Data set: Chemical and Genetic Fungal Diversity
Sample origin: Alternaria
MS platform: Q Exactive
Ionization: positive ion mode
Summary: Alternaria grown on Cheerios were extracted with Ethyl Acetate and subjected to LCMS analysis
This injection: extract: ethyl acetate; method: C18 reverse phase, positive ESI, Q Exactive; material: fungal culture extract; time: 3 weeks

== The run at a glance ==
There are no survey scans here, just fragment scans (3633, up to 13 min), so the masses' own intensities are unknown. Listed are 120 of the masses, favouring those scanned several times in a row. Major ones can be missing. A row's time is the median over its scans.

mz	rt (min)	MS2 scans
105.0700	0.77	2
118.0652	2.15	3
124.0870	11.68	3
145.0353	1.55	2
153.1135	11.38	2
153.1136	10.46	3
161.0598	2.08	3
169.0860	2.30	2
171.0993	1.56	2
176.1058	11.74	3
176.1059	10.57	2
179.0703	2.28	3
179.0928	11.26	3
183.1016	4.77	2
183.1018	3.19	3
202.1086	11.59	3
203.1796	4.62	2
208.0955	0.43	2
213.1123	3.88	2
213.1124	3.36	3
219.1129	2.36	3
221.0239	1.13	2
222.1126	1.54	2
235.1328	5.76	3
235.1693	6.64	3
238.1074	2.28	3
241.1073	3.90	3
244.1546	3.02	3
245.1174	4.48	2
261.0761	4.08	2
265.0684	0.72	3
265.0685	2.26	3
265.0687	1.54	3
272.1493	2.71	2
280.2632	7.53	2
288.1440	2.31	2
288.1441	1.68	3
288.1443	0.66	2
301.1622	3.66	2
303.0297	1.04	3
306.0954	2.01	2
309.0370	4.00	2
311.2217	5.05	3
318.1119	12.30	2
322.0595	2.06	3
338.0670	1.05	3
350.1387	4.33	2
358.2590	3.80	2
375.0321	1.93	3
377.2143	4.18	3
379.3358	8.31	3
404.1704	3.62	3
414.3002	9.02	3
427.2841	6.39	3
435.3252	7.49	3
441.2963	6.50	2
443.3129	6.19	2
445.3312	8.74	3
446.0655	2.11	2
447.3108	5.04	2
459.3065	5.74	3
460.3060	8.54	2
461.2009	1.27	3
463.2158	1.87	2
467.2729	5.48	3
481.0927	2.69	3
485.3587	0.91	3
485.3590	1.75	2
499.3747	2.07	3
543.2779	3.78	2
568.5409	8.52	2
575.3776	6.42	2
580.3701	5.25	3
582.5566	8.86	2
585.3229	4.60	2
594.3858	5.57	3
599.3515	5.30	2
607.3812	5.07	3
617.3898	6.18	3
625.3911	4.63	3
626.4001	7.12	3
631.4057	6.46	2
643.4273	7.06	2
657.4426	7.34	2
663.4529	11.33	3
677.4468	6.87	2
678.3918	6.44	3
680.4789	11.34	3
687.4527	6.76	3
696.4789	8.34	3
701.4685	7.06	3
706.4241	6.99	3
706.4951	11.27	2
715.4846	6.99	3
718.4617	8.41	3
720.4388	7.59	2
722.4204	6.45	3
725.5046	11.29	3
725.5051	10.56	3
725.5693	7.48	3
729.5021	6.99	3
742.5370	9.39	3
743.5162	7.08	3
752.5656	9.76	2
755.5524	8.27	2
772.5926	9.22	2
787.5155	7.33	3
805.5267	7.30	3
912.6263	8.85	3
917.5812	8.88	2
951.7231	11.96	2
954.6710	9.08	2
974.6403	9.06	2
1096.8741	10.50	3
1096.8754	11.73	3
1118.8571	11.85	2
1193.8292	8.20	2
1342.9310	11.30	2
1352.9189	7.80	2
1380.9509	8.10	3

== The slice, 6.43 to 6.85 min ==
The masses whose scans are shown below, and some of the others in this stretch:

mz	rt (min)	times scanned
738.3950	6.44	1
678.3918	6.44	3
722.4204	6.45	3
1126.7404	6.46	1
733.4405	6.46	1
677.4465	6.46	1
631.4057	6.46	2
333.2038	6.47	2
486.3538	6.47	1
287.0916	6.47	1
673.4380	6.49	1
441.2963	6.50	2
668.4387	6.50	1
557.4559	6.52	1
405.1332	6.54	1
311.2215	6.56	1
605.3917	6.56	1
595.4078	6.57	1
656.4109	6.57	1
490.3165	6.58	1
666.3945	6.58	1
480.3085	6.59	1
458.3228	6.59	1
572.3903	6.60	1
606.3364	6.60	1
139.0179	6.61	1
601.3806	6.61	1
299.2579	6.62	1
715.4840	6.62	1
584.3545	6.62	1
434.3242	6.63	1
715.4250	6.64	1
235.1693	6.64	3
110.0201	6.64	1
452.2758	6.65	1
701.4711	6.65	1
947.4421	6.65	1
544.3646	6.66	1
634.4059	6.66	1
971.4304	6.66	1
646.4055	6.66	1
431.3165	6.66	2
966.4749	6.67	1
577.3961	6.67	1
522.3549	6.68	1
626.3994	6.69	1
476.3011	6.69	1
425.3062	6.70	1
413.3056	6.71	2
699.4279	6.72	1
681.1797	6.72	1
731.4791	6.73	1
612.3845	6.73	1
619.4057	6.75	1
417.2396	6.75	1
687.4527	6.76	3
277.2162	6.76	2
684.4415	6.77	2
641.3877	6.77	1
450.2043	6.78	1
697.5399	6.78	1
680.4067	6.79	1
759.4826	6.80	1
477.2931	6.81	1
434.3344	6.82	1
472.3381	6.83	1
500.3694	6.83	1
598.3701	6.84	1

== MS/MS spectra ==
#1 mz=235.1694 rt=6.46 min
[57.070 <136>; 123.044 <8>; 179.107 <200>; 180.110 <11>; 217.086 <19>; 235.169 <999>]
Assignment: Likely 3,5-Ditert-butyl-4-hydroxybenzaldehyde, CC(C)(C)c1cc(C=O)cc(C(C)(C)C)c1O (C15H22O2, [M+H]+). Estimated probability 0.88.
Peak assignments:
- 57.070 = C4H9+ (piece *C(C)(C)C)
- 123.044 = C7H7O2+
- 179.107 = C11H15O2+ (piece *c1cc(C=O)cc(C(C)(C)C)c1O)
- 235.169 = C15H23O2+ (precursor)
Ranked candidates for C15H22O2 [M+H]+:
- 3,5-Ditert-butyl-4-hydroxybenzaldehyde, CC(C)(C)c1cc(C=O)cc(C(C)(C)C)c1O (88%)
- 3,5-Di-tert-butylsalicylaldehyde, CC(C)(C)c1cc(C=O)c(O)c(C(C)(C)C)c1 (6%)
- not listed (6%)

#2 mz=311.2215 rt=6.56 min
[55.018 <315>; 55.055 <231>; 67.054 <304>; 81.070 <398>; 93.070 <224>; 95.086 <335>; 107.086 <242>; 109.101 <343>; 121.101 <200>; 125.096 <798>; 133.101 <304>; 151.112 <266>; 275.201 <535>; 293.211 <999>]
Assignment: Composition C18H31O4+; not identified further. Estimated probability 1.00.
Peak assignments:
- 55.018 = C3H3O+
- 55.055 = C4H7+
- 67.054 = C5H7+
- 81.070 = C6H9+
- 93.070 = C7H9+
- 95.086 = C7H11+
- 107.086 = C8H11+
- 109.101 = C8H13+
- 121.101 = C9H13+
- 125.096 = C8H13O+
- 133.101 = C10H13+
- 151.112 = C10H15O+
- 275.201 = C18H27O2+ loss of 2 H2O
- 293.211 = C18H29O3+ loss of H2O

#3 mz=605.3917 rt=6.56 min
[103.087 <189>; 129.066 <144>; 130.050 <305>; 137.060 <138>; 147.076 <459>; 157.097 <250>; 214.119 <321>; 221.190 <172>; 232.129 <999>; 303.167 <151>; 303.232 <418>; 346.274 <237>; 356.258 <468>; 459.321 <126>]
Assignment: Fragments with one fitting formula: 157.097 C7H13N2O2+, 147.076 C5H11N2O3+, 130.050 C5H8NO3+, 129.066 C5H9N2O2+, 103.087 C4H11N2O+. Ranked ion formulas (unconfirmed): C32H53N4O7+, score 0.48. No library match.

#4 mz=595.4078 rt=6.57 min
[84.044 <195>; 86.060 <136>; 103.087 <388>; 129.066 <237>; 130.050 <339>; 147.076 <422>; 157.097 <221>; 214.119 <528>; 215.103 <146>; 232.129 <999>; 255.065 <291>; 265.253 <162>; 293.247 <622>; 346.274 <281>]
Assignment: C31H55N4O7+; most likely C31H54N4O7 as [M+H]+. No structure assigned. Estimated probability 0.82.
Peak assignments:
- 84.044 = C4H6NO+
- 86.060 = C4H8NO+
- 103.087 = C4H11N2O+
- 129.066 = C5H9N2O2+
- 130.050 = C5H8NO3+
- 147.076 = C5H11N2O3+
- 157.097 = C7H13N2O2+
- 214.119 = C9H16N3O3+
- 215.103 = C9H15N2O4+
- 232.129 = C9H18N3O4+
- 255.065 = C15H11O4+
- 265.253 = C18H33O+
- 293.247 = C19H33O2+
- 346.274 = C22H36NO2+

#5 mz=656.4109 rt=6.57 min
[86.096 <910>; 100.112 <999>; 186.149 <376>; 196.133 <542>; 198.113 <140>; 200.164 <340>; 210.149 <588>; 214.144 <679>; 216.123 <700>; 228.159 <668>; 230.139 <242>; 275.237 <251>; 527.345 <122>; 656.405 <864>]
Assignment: Ranked ion formulas (unconfirmed): C33H58N3O10+, score 0.67. Top candidate: [M+H]+ of C33H57N3O10. Assuming C33H58N3O10+: assigned product ions: 275.237 C19H31O+, 230.139 C11H20NO4+, 228.159 C12H22NO3+, 216.123 C10H18NO4+, 214.144 C11H20NO3+, 210.149 C12H20NO2+, 200.164 C11H22NO2+, 198.113 C10H16NO3+, 196.133 C11H18NO2+, 186.149 C10H20NO2+, 100.112 C6H14N+, 86.096 C5H12N+. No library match.

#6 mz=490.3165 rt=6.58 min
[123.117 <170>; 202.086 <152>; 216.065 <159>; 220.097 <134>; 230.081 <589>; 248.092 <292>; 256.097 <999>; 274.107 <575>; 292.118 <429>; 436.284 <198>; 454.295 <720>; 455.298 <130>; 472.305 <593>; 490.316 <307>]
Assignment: [M+H]+ of C28H43NO6; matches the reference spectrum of CCC(C)CC(C)C=C(C)C1OC(c2c(O)c(C3(O)CCC(=O)CC3O)cn(C)c2=O)CCC1C.
Peak assignments:
- 123.117 = C9H15+
- 202.086 = C12H12NO2+
- 216.065 = C12H10NO3+
- 220.097 = C12H14NO3+
- 230.081 = C13H12NO3+
- 248.092 = C13H14NO4+
- 256.097 = C15H14NO3+
- 274.107 = C15H16NO4+
- 292.118 = C15H18NO5+
- 436.284 = C28H38NO3+ loss of 3 H2O
- 454.295 = C28H40NO4+ loss of 2 H2O
- 472.305 = C28H42NO5+ loss of H2O
- 490.316 = C28H44NO6+ (precursor)

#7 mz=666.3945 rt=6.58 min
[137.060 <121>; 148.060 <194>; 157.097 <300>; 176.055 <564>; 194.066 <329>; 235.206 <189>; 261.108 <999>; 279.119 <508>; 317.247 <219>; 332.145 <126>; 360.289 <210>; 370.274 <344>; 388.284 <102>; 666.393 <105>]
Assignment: Fragments with one fitting formula: 157.097 C7H13N2O2+. No confident formula. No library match.

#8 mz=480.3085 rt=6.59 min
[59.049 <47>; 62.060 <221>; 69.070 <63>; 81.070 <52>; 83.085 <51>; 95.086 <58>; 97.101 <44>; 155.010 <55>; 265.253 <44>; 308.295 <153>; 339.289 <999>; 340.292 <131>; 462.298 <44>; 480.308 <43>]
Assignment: LPE 18:1, C23H46NO7P, [M+H]+; lysophosphatidylethanolamine by its class-specific fragments. Double-bond position and branching are not determined.
Peak assignments:
- 59.049 = C3H7O+
- 62.060 = C2H8NO+
- 69.070 = C5H9+
- 81.070 = C6H9+
- 83.085 = C6H11+
- 95.086 = C7H11+
- 97.101 = C7H13+
- 155.010 = C3H8O5P+
- 265.253 = C18H33O+
- 308.295 = C20H38NO+
- 339.289 = C21H39O3+
- 462.298 = C23H45NO6P+ loss of H2O
- 480.308 = C23H47NO7P+ (precursor)

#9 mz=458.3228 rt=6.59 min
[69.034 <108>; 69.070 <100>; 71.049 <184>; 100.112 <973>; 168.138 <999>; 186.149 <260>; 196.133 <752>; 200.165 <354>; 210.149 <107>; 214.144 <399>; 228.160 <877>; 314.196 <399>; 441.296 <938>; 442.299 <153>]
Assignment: C23H44N3O6+; most likely C23H40N2O6 as [M+NH4]+. No structure assigned. Estimated probability 1.00.
Peak assignments:
- 69.034 = C4H5O+
- 69.070 = C5H9+
- 71.049 = C4H7O+
- 100.112 = C6H14N+
- 168.138 = C10H18NO+
- 186.149 = C10H20NO2+
- 196.133 = C11H18NO2+
- 200.165 = C11H22NO2+
- 210.149 = C12H20NO2+
- 214.144 = C11H20NO3+
- 228.160 = C12H22NO3+
- 314.196 = C16H28NO5+
- 441.296 = C23H41N2O6+ loss of NH3

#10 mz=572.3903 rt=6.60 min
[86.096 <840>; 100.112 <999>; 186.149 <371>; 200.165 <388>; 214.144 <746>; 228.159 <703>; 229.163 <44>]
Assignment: C29H54N3O8+; most likely C29H53N3O8 as [M+H]+. No structure assigned. Estimated probability 0.82.
Peak assignments:
- 86.096 = C5H12N+
- 100.112 = C6H14N+
- 186.149 = C10H20NO2+
- 200.165 = C11H22NO2+
- 214.144 = C11H20NO3+
- 228.159 = C12H22NO3+

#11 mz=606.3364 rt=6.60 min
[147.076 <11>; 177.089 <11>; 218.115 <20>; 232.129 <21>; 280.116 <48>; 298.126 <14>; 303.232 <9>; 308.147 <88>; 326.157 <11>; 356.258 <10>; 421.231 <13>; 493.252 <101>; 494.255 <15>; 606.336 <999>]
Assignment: Best ion formula, uncertain: C29H49N3NaO9+. Estimated probability 0.78.
Peak assignments:
- 147.076 = C5H11N2O3+
- 177.089 = C9H14NaO2+
- 218.115 = C11H17NNaO2+
- 232.129 = C9H18N3O4+
- 280.116 = C12H19NNaO5+
- 298.126 = C12H21NNaO6+
- 303.232 = C20H31O2+
- 326.157 = C14H25NNaO6+
- 356.258 = C23H34NO2+
- 493.252 = C23H38N2NaO8+
- 606.336 = C29H49N3NaO9+ (precursor)
Ranked candidates for C29H49N3O9 [M+Na]+:
- CC1OC(=O)C(C(C)C)N(C)C(=O)C(C)OC(=O)C(C(C)C)N(C)C(=O)C(C(C)C)OC(=O)C(C(C)C)N(C)C1=O (14%)
- CCC(C)C1C(=O)OC(C)C(=O)N(C)C(C(C)CC)C(=O)OC(C)C(=O)N(C)C(C(C)CC)C(=O)OCC(=O)N1C (12%)
- CCC(C)C1NC(=O)COC(=O)C(CC(C)C)N(C)C(=O)C(C(C)C)OC(=O)C(C)(C)NC(=O)C(C(C)C)OC1=O (in silico) (3%)
- not listed (71%)

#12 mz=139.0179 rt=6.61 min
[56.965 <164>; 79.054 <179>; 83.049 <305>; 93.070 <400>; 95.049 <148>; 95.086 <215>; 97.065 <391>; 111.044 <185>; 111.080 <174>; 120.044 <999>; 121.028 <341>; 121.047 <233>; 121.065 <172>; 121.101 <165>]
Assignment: Likely calcium adduct ion: CaC4H7N2O+. This scan alone may not settle the call. Estimated probability 0.77.

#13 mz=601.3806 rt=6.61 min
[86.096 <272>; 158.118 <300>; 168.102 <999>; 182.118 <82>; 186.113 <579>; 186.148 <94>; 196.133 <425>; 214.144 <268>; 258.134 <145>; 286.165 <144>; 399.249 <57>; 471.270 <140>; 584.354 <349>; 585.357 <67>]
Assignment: [M+NH4]+ of C29H49N3O9; a weak lead is CC1OC(=O)C(C(C)C)N(C)C(=O)C(C)OC(=O)C(C(C)C)N(C)C(=O)C(C(C)C)OC(=O)C(C(C)C)N(C)C1=O or something close to it. Estimated probability 0.52.
Peak assignments:
- 86.096 = C5H12N+
- 158.118 = C8H16NO2+
- 168.102 = C9H14NO2+
- 182.118 = C10H16NO2+
- 186.113 = C9H16NO3+
- 186.148 = C10H20NO2+
- 196.133 = C11H18NO2+
- 214.144 = C11H20NO3+
- 258.134 = C12H20NO5+
- 286.165 = C14H24NO5+
- 399.249 = C20H35N2O6+
- 471.270 = C23H39N2O8+
- 584.354 = C29H50N3O9+ loss of NH3
Ranked candidates for C29H49N3O9 [M+NH4]+:
- CC1OC(=O)C(C(C)C)N(C)C(=O)C(C)OC(=O)C(C(C)C)N(C)C(=O)C(C(C)C)OC(=O)C(C(C)C)N(C)C1=O (18%)
- not listed (82%)

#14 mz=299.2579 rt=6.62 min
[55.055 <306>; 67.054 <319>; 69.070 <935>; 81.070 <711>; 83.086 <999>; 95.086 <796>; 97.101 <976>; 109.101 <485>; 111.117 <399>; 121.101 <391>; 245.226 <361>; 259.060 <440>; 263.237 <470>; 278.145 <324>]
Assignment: Composition C18H35O3+; not identified further. Estimated probability 1.00.
Peak assignments:
- 55.055 = C4H7+
- 67.054 = C5H7+
- 69.070 = C5H9+
- 81.070 = C6H9+
- 83.086 = C6H11+
- 95.086 = C7H11+
- 97.101 = C7H13+
- 109.101 = C8H13+
- 111.117 = C8H15+
- 121.101 = C9H13+
- 245.226 = C18H29+ loss of 3 H2O
- 263.237 = C18H31O+ loss of 2 H2O

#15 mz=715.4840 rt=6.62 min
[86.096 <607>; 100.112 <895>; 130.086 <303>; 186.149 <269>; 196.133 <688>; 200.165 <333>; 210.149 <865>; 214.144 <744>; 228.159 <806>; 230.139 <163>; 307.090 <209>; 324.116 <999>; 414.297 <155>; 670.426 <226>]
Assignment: C36H67N4O10+; most likely C36H63N3O10 as [M+NH4]+. No structure assigned. Estimated probability 0.95. Likely class: Peptidomimetics.
Peak assignments:
- 86.096 = C5H12N+
- 100.112 = C6H14N+
- 130.086 = C6H12NO2+
- 186.149 = C10H20NO2+
- 196.133 = C11H18NO2+
- 200.165 = C11H22NO2+
- 210.149 = C12H20NO2+
- 214.144 = C11H20NO3+
- 228.159 = C12H22NO3+
- 230.139 = C11H20NO4+
- 414.297 = C21H40N3O5+
- 670.426 = C34H60N3O10+ loss of C2H7N

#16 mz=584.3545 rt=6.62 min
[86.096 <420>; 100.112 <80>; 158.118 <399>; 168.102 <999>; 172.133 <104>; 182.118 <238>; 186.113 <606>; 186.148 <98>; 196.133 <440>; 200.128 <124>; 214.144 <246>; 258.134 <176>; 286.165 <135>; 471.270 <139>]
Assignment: Comes out with scan 13, and together they fit one molecule, C29H49N3O9, as [M+NH4]+ there and [M+H]+ here. The ion is then C29H50N3O9+.
Peak assignments:
- 86.096 = C5H12N+
- 100.112 = C6H14N+
- 158.118 = C8H16NO2+
- 168.102 = C9H14NO2+
- 172.133 = C9H18NO2+
- 182.118 = C10H16NO2+
- 186.113 = C9H16NO3+
- 186.148 = C10H20NO2+
- 196.133 = C11H18NO2+
- 200.128 = C10H18NO3+
- 214.144 = C11H20NO3+
- 258.134 = C12H20NO5+
- 286.165 = C14H24NO5+
- 471.270 = C23H39N2O8+
Ranked candidates for C29H49N3O9 [M+H]+:
- CC1OC(=O)C(C(C)C)N(C)C(=O)C(C)OC(=O)C(C(C)C)N(C)C(=O)C(C(C)C)OC(=O)C(C(C)C)N(C)C1=O (12%)
- not listed (88%)

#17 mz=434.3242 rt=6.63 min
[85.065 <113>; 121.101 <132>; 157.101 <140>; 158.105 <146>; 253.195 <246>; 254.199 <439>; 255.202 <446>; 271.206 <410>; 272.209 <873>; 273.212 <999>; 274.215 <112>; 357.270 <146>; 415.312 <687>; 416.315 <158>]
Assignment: Fragments with one fitting formula: 157.101 C12H13+, 121.101 C9H13+, 85.065 C5H9O+. No confident formula. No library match.

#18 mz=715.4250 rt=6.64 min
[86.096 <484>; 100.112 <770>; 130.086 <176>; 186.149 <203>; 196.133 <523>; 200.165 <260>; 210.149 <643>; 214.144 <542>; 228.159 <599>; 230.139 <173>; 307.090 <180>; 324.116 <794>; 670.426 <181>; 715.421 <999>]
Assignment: Fragments with one fitting formula: 130.086 C6H12NO2+, 100.112 C6H14N+, 86.096 C5H12N+. Commonly read as 86.096 (leucine or isoleucine immonium), though other structures fit. No confident formula. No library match.

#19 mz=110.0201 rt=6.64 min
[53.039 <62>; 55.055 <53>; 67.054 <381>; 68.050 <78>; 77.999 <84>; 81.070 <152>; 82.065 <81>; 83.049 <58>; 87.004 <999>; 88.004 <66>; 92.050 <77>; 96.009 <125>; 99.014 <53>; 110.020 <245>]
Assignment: No confident formula. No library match.

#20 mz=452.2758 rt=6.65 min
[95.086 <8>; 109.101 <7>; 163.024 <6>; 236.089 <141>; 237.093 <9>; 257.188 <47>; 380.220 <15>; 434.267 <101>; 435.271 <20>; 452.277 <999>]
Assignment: [M+Na]+ of C26H39NO4; a weak lead is Antibiotic PF 1052, CCC(C)C1C(=O)C(=C(O)C2C3C(C)CC(C)CC3C=CC2C2(C)OC2C)C(=O)N1C or something close to it. Estimated probability 0.54.
Peak assignments:
- 95.086 = C7H11+
- 109.101 = C8H13+
- 236.089 = C10H15NNaO4+
- 257.188 = C16H26NaO+
- 380.220 = C22H31NNaO3+ loss of C4H8O
- 434.267 = C26H37NNaO3+ loss of H2O
- 452.277 = C26H39NNaO4+ (precursor)

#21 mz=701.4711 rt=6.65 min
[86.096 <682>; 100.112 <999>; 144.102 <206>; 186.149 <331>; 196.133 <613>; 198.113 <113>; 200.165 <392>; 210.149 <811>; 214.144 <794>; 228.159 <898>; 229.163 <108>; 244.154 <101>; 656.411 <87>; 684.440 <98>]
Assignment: C35H65N4O10+; most likely C35H61N3O10 as [M+NH4]+. No structure assigned. Estimated probability 0.96.
Peak assignments:
- 86.096 = C5H12N+
- 100.112 = C6H14N+
- 144.102 = C7H14NO2+
- 186.149 = C10H20NO2+
- 196.133 = C11H18NO2+
- 198.113 = C10H16NO3+
- 200.165 = C11H22NO2+
- 210.149 = C12H20NO2+
- 214.144 = C11H20NO3+
- 228.159 = C12H22NO3+
- 244.154 = C12H22NO4+
- 656.411 = C33H58N3O10+ loss of C2H7N
- 684.440 = C35H62N3O10+ loss of NH3

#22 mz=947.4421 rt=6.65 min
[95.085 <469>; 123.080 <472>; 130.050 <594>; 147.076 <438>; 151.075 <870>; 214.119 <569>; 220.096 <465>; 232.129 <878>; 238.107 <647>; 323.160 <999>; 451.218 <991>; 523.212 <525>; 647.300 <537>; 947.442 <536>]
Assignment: Fragments with one fitting formula: 147.076 C5H11N2O3+, 130.050 C5H8NO3+, 123.080 C8H11O+, 95.085 C7H11+. No confident formula. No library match.

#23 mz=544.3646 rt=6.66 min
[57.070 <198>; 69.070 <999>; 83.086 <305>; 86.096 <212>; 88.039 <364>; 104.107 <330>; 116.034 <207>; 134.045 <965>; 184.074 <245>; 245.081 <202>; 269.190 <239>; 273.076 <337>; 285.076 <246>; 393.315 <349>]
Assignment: Best ion formula, uncertain: C32H50NO6+. Another ion of the same compound would help confirm this. Estimated probability 0.62.
Peak assignments:
- 57.070 = C4H9+
- 69.070 = C5H9+
- 83.086 = C6H11+
- 86.096 = C5H12N+
- 88.039 = C3H6NO2+
- 104.107 = C5H14NO+
- 116.034 = C4H6NO3+
- 134.045 = C4H8NO4+
- 245.081 = C14H13O4+
- 269.190 = C19H25O+
- 273.076 = C15H13O5+
- 285.076 = C16H13O5+
- 393.315 = C28H41O+

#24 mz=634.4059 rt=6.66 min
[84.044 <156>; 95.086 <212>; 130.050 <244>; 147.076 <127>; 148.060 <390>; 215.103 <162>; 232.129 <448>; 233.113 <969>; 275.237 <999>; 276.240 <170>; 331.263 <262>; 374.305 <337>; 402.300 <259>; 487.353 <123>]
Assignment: C34H56N3O8+; most likely C34H55N3O8 as [M+H]+. No structure assigned. Estimated probability 0.95.
Peak assignments:
- 84.044 = C4H6NO+
- 95.086 = C7H11+
- 130.050 = C5H8NO3+
- 147.076 = C5H11N2O3+
- 148.060 = C5H10NO4+
- 215.103 = C9H15N2O4+
- 232.129 = C9H18N3O4+
- 233.113 = C9H17N2O5+
- 275.237 = C19H31O+
- 331.263 = C22H35O2+
- 374.305 = C24H40NO2+
- 402.300 = C25H40NO3+
- 487.353 = C29H47N2O4+

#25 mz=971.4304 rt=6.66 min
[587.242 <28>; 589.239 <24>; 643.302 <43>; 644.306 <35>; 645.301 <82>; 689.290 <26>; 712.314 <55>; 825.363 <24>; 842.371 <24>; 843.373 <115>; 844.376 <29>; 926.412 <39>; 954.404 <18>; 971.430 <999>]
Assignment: Precursor loses NH3 to 954.404, CH3NO to 926.412. No confident formula. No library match.

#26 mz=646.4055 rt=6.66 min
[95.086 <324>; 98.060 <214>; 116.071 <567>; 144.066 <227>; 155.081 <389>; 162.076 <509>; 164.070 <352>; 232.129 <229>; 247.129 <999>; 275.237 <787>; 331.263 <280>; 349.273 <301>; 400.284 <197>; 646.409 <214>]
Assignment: C35H56N3O8+; most likely C35H55N3O8 as [M+H]+. No structure assigned. Estimated probability 0.97.
Peak assignments:
- 95.086 = C7H11+
- 98.060 = C5H8NO+
- 116.071 = C5H10NO2+
- 144.066 = C6H10NO3+
- 155.081 = C7H11N2O2+
- 162.076 = C6H12NO4+
- 164.070 = C9H10NO2+
- 232.129 = C9H18N3O4+
- 247.129 = C10H19N2O5+
- 275.237 = C19H31O+
- 331.263 = C22H35O2+
- 349.273 = C22H37O3+
- 400.284 = C25H38NO3+
- 646.409 = C35H56N3O8+ (precursor)

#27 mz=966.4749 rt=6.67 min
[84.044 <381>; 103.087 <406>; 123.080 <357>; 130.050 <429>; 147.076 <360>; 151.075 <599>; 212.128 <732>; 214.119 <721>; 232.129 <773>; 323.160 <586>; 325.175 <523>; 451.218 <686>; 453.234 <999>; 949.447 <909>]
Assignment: Precursor loses NH3 to 949.447. Fragments with one fitting formula: 147.076 C5H11N2O3+, 130.050 C5H8NO3+, 123.080 C8H11O+, 103.087 C4H11N2O+, 84.044 C4H6NO+. Commonly read as 84.044 (glutamate or glutamine fragment), though other structures fit. No confident formula. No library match.

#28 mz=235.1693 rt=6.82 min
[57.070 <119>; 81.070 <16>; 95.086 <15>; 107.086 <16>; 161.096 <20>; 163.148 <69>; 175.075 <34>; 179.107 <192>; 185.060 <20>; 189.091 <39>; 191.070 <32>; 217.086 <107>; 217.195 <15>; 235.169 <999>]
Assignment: C15H23O2+; most likely C15H22O2 as [M+H]+. No structure assigned. Estimated probability 0.95.
Peak assignments:
- 57.070 = C4H9+
- 81.070 = C6H9+
- 95.086 = C7H11+
- 107.086 = C8H11+
- 161.096 = C11H13O+ loss of C4H10O
- 163.148 = C12H19+ loss of C3H4O2
- 179.107 = C11H15O2+ loss of C4H8
- 235.169 = C15H23O2+ (precursor)
Ranked candidates for C15H22O2 [M+H]+:
- 3,5-Ditert-butyl-4-hydroxybenzaldehyde, CC(C)(C)c1cc(C=O)cc(C(C)(C)C)c1O (38%)
- 3,5-Di-tert-butylsalicylaldehyde, CC(C)(C)c1cc(C=O)c(O)c(C(C)(C)C)c1 (19%)
- 3,5-Di-tert-butylbenzoic acid, CC(C)(C)c1cc(C(=O)O)cc(C(C)(C)C)c1 (4%)
- not listed (39%)

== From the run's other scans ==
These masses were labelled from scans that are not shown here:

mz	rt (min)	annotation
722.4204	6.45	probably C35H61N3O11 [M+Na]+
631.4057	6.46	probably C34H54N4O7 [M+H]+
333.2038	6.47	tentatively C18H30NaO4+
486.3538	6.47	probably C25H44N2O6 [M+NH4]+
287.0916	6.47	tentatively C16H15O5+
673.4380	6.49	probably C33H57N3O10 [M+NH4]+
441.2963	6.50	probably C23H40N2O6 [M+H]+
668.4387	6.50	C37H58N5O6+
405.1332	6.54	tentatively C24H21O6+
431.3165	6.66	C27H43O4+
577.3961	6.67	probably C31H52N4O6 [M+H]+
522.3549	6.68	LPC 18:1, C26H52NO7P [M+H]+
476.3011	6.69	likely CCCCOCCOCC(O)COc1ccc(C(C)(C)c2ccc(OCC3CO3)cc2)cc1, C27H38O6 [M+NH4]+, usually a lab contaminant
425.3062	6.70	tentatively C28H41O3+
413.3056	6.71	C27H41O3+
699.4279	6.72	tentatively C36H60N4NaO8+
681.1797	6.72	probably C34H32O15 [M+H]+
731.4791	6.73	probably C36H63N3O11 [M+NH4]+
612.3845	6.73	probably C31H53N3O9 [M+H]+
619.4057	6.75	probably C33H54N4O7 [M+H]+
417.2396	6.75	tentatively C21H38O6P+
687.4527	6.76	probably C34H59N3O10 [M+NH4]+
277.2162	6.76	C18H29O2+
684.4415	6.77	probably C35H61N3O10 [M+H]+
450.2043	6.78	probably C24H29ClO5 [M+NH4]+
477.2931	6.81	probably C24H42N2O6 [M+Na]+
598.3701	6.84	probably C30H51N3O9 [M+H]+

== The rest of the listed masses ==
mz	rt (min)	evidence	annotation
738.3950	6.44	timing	probably [M+K]+ of the molecule that gives 722.4204 (C35H61N3O11)
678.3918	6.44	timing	probably [M+Na]+ of the molecule that gives 673.4380 (C33H57N3O10)
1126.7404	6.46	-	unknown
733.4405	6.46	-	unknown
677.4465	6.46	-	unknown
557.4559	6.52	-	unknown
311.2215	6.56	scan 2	C18H31O4+
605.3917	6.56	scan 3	unknown
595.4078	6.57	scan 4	probably C31H54N4O7 [M+H]+
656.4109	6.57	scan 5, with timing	probably [M+H]+ of the molecule that gives 673.4380 (C33H57N3O10)
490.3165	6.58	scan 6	putatively CCC(C)CC(C)C=C(C)C1OC(c2c(O)c(C3(O)CCC(=O)CC3O)cn(C)c2=O)CCC1C, C28H43NO6 [M+H]+
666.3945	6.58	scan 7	unknown
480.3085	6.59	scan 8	LPE 18:1, C23H46NO7P [M+H]+
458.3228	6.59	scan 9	probably C23H40N2O6 [M+NH4]+
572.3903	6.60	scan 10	probably C29H53N3O8 [M+H]+
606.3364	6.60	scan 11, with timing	probably [M+Na]+ of the molecule that gives 601.3806 (C29H49N3O9)
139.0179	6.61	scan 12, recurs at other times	probably a calcium adduct ion (perhaps background, or a peak's tail)
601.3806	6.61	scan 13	tentatively CC1OC(=O)C(C(C)C)N(C)C(=O)C(C)OC(=O)C(C(C)C)N(C)C(=O)C(C(C)C)OC(=O)C(C(C)C)N(C)C1=O or an isomer, C29H49N3O9 [M+NH4]+
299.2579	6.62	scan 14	C18H35O3+
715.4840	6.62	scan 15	probably C36H63N3O10 [M+NH4]+
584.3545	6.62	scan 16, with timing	probably [M+H]+ of the molecule that gives 601.3806 (C29H49N3O9)
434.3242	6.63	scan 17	unknown
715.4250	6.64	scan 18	unknown
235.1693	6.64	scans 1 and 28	likely 3,5-Ditert-butyl-4-hydroxybenzaldehyde, C15H22O2 [M+H]+, usually a lab contaminant
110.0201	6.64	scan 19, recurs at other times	unknown (perhaps background, or a peak's tail)
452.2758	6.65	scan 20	tentatively Antibiotic PF 1052 or an isomer, C26H39NO4 [M+Na]+
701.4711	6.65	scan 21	probably C35H61N3O10 [M+NH4]+
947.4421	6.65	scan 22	unknown
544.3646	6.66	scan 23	tentatively C32H50NO6+
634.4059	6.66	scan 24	probably C34H55N3O8 [M+H]+
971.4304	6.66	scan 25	unknown
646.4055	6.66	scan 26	probably C35H55N3O8 [M+H]+
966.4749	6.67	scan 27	unknown
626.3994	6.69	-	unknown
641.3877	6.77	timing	probably [M+Na]+ of the molecule that gives 619.4057 (C33H54N4O7)
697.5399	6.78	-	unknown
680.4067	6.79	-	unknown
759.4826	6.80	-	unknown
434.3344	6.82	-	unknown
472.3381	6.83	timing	probably [M+NH4]+ of the molecule that gives 477.2931 (C24H42N2O6)
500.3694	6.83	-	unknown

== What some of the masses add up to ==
- At 6.45 min, 2 masses probably come from one molecule, C35H61N3O11: 722.4204 [M+Na]+ and 738.3950 [M+K]+.
- At 6.49 min, 3 masses probably come from one molecule, C33H57N3O10: 673.4380 [M+NH4]+, 656.4109 [M+H]+ and 678.3918 [M+Na]+.
- At 6.61 min, 3 masses probably come from one molecule, tentatively CC1OC(=O)C(C(C)C)N(C)C(=O)C(C)OC(=O)C(C(C)C)N(C)C(=O)C(C(C)C)OC(=O)C(C(C)C)N(C)C1=O or an isomer (C29H49N3O9): 601.3806 [M+NH4]+, 584.3545 [M+H]+ and 606.3364 [M+Na]+.
- At 6.75 min, 2 masses probably come from one molecule, C33H54N4O7: 619.4057 [M+H]+ and 641.3877 [M+Na]+.
- At 6.81 min, 2 masses probably come from one molecule, C24H42N2O6: 477.2931 [M+Na]+ and 472.3381 [M+NH4]+.